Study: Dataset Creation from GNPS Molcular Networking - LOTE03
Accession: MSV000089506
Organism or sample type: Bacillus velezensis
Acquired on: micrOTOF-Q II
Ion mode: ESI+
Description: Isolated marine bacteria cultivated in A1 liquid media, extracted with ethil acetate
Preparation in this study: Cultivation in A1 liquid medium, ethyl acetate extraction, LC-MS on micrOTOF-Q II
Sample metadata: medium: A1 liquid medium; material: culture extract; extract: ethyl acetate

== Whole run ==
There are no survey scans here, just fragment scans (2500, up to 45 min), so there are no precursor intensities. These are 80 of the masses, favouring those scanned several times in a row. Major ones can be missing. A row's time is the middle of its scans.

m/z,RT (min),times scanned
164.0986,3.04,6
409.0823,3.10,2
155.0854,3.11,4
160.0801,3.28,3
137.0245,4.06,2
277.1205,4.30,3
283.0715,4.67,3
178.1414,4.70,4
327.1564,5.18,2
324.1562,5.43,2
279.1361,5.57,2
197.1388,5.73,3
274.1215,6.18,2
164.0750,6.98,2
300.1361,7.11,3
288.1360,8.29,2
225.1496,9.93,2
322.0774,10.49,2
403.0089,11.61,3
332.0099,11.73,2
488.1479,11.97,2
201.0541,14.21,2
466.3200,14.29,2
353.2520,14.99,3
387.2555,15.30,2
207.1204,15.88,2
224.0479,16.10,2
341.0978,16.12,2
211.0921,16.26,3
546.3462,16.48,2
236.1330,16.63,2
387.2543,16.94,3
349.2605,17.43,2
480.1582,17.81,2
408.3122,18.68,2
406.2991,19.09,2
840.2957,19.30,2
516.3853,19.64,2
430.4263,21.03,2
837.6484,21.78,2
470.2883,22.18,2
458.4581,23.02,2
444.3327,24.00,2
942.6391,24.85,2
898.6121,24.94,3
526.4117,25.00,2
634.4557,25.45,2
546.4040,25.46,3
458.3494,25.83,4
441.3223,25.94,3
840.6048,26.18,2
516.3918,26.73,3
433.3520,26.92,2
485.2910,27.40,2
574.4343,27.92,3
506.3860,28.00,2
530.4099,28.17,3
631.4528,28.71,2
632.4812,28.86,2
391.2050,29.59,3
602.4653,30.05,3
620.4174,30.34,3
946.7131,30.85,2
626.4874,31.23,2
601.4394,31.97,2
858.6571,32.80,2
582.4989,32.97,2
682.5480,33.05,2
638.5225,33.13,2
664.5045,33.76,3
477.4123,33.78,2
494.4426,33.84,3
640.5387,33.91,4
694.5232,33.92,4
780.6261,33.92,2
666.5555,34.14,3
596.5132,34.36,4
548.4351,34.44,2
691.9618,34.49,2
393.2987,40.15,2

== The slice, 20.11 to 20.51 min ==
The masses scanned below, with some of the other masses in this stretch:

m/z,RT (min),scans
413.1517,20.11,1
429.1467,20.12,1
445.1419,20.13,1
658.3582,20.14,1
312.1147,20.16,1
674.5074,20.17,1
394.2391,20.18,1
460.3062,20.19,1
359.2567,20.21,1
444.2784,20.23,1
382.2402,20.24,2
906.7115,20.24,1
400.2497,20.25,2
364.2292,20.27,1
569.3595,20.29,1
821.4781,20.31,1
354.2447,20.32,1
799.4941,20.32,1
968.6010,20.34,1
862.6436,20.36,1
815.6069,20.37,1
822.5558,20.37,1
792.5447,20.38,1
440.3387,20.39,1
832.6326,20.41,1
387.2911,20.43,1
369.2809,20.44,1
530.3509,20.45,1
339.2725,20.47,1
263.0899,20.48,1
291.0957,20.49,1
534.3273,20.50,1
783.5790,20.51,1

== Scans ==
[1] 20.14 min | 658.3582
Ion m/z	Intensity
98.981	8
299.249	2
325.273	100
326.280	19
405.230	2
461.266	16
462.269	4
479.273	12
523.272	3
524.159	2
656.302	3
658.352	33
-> Candidate ion formulas, none certain: C31H52N3O12+, score 0.21.

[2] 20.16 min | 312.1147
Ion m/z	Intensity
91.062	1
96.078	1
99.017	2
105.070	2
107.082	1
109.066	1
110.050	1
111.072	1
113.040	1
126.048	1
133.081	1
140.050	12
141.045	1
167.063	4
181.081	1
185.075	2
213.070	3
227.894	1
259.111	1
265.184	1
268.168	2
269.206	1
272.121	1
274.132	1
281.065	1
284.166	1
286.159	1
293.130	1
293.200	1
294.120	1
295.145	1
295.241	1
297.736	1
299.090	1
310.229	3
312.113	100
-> Small ions: 109.066 C7H9O+, 105.070 C8H9+.

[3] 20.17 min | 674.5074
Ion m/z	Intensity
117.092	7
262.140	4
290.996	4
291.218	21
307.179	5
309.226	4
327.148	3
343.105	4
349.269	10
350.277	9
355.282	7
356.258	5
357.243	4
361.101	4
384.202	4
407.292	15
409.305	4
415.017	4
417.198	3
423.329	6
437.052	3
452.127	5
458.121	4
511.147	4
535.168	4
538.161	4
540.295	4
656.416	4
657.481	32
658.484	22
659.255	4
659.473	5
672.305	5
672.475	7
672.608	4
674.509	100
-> Losses from the precursor: NH3 to 657.481. Small ions: 117.092 C6H13O2+.

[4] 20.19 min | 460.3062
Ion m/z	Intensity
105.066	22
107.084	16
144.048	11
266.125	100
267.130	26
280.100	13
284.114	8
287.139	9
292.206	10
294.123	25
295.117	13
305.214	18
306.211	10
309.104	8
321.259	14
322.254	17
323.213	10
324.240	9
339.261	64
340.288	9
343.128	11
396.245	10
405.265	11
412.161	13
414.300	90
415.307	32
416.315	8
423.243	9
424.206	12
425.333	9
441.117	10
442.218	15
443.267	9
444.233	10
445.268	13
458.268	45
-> Losses from the precursor: CH2O2 to 414.300. Small ions: 105.066 C3H9N2O2+.

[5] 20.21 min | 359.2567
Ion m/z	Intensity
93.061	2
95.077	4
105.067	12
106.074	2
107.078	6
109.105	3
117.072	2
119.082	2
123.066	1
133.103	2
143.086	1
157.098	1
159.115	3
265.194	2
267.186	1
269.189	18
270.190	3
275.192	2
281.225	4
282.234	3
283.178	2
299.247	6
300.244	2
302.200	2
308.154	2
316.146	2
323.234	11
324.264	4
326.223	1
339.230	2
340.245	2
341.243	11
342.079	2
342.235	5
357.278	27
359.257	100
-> Losses from the precursor: 2 H2O to 323.234. Small ions: 143.086 C11H11+.

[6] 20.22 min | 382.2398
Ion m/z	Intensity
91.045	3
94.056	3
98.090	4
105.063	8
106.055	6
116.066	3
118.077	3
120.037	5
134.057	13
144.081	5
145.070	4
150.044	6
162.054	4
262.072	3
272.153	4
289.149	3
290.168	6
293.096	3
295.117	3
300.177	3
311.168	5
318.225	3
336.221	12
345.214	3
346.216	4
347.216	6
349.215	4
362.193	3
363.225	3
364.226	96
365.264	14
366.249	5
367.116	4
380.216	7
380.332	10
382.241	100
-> Tentative composition C24H32NO3+. (p = 0.59).
Peak formulas, by exact mass:
382.241 C24H32NO3+ (precursor)
364.226 C24H30NO2+ loss of H2O
346.216 C24H28NO+ loss of 2 H2O
144.081 C10H10N+
Ranked candidates for C24H31NO3 [M+H]+:
COc1cc2c(cc1OC)C(O)C(CC1CCN(Cc3ccccc3)CC1)C2, p=0.15
other, p=0.85

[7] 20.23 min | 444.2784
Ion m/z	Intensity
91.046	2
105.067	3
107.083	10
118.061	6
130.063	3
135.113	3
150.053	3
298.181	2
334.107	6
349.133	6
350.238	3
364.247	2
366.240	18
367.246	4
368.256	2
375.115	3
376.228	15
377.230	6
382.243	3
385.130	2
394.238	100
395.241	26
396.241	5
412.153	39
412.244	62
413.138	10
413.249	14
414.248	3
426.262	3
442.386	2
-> C26H38NO5+; most likely C26H37NO5 as [M+H]+. No structure assigned. Some main peaks are unassigned, so the spectrum may be mixed.

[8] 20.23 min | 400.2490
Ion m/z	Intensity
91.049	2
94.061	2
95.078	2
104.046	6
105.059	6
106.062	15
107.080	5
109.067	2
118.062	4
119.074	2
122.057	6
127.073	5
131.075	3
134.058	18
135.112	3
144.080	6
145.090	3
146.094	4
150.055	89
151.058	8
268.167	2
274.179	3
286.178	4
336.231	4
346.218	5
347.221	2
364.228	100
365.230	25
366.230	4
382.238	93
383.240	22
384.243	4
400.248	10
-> C24H34NO4+; most likely C24H33NO4 as [M+H]+. No structure assigned. (p = 0.86).
Peak formulas, by exact mass:
400.248 C24H34NO4+ (precursor)
382.238 C24H32NO3+ loss of H2O
364.228 C24H30NO2+ loss of 2 H2O
346.218 C24H28NO+ loss of 3 H2O
336.231 C23H30NO+ loss of CH2O2 + H2O
150.055 C8H8NO2+
144.080 C10H10N+
Ranked candidates for C24H33NO4 [M+H]+:
CC(=CCCC(C)=CCc1cc(C(=O)O)ccc1N)CCC=C(C)CCC(=O)O (in silico), p=0.12
other, p=0.88

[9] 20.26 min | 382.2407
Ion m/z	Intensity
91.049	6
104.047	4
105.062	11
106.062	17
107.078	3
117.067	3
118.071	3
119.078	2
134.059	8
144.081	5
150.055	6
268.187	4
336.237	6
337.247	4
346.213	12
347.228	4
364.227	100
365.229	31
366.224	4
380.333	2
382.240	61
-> Elutes with scan 8, and together they fit one molecule, C24H33NO4, as [M+H]+ there and [M+H-H2O]+ here. So this ion is probably C24H32NO3+.
Peak formulas, by exact mass:
382.240 C24H32NO3+ (precursor)
364.227 C24H30NO2+ loss of H2O
150.055 C8H8NO2+
144.081 C10H10N+
134.059 C8H8NO+

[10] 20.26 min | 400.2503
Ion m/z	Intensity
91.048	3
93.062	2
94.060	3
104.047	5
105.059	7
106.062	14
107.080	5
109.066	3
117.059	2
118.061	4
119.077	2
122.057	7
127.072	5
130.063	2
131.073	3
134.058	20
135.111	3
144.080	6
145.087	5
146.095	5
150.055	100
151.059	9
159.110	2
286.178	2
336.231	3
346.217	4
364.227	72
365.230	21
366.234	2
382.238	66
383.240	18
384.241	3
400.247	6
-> C24H34NO4+; most likely C24H33NO4 as [M+H]+. No structure assigned. (p = 0.85).
Peak formulas, by exact mass:
400.247 C24H34NO4+ (precursor)
382.238 C24H32NO3+ loss of H2O
364.227 C24H30NO2+ loss of 2 H2O
346.217 C24H28NO+ loss of 3 H2O
150.055 C8H8NO2+
145.087 C7H13O3+
144.080 C10H10N+
Ranked candidates for C24H33NO4 [M+H]+:
CC(=CCCC(C)=CCc1cc(C(=O)O)ccc1N)CCC=C(C)CCC(=O)O (in silico), p=0.12
other, p=0.88

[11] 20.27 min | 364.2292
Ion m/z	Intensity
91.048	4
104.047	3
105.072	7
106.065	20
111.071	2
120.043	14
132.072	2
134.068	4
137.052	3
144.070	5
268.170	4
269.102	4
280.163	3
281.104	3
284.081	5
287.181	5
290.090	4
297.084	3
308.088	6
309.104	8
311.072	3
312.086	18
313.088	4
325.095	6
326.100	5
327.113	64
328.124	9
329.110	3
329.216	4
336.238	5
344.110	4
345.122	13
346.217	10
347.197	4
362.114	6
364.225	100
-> Tentative composition C24H30NO2+.

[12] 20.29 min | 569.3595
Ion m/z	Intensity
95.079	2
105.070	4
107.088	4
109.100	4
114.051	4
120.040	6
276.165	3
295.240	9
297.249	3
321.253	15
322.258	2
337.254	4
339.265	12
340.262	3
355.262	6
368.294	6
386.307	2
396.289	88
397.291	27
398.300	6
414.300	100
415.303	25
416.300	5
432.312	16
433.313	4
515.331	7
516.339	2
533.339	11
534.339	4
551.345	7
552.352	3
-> Candidate ion formulas, none certain: C33H49N2O6+, score 0.32. Losses from the precursor: 2 H2O to 533.339.

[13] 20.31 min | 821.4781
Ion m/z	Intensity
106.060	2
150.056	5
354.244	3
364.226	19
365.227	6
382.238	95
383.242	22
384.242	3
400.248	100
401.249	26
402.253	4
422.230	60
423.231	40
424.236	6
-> Elutes with scan 8, and the two masses fit one molecule, C24H33NO4, as [M+H]+ there and [2M+Na]+ here. So this ion is probably C48H66N2NaO8+.
Peak formulas, by exact mass:
150.056 C8H8NO2+

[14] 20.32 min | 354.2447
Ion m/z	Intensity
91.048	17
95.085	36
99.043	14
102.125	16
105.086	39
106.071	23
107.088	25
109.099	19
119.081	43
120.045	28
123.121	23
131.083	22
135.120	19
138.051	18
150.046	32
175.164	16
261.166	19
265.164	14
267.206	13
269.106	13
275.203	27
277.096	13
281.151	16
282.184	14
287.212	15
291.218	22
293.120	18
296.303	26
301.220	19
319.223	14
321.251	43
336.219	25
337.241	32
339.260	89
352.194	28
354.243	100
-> Tentative composition C23H32NO2+. Some main peaks are unassigned, so the spectrum may be mixed.

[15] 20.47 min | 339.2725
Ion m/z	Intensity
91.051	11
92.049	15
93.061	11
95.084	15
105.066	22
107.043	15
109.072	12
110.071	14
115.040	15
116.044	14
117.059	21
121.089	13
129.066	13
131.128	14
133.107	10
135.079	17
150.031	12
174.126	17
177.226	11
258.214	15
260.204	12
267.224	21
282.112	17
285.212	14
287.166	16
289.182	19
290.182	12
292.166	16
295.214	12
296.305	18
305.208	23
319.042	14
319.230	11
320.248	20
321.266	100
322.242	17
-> Small ions: 131.128 C5H15N4+, 92.049 C6H6N+.

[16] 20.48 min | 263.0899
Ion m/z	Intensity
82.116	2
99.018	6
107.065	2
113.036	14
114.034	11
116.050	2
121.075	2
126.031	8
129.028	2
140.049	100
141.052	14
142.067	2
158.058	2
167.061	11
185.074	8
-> Candidate ion formulas, none certain: C10H11N6O3+, score 0.19. Small ions: 99.018 C3H3N2O2+.

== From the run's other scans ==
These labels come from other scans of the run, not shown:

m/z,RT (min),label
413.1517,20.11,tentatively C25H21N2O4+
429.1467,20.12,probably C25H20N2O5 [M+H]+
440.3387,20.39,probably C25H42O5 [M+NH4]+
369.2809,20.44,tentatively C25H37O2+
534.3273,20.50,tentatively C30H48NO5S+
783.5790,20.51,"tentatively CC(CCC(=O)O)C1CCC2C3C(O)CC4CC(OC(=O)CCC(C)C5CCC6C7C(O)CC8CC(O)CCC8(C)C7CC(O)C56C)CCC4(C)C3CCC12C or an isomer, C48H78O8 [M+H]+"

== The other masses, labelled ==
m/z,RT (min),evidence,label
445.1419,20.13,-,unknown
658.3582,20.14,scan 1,unknown
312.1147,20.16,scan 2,unknown
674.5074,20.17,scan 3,unknown
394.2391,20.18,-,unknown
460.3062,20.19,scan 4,unknown
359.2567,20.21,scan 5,unknown
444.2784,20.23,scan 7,probably C26H37NO5 [M+H]+ (the spectrum may be mixed)
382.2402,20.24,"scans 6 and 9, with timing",probably [M+H-H2O]+ of the molecule that gives 400.2497 (C24H33NO4)
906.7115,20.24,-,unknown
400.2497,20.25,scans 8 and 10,probably C24H33NO4 [M+H]+
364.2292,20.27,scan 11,tentatively C24H30NO2+
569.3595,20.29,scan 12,unknown
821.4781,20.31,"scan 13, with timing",probably [2M+Na]+ of the molecule that gives 400.2497 (C24H33NO4)
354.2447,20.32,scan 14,tentatively C23H32NO2+ (the spectrum may be mixed)
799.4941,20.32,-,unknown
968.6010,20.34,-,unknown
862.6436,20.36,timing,probably [2M+NH4]+ of the molecule that gives 440.3387 (C25H42O5)
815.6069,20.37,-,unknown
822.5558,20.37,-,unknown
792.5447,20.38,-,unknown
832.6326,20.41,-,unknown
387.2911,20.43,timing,probably [M+H-2H2O]+ of the molecule that gives 440.3387 (C25H42O5)
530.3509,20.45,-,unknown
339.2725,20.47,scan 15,unknown
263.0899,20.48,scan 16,unknown
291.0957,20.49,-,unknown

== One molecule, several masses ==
- At 20.25 min, 3 masses probably come from one molecule, C24H33NO4: 400.2497 [M+H]+, 382.2402 [M+H-H2O]+ and 821.4781 [2M+Na]+.
- At 20.39 min, 3 masses probably come from one molecule, C25H42O5: 440.3387 [M+NH4]+, 387.2911 [M+H-2H2O]+ and 862.6436 [2M+NH4]+.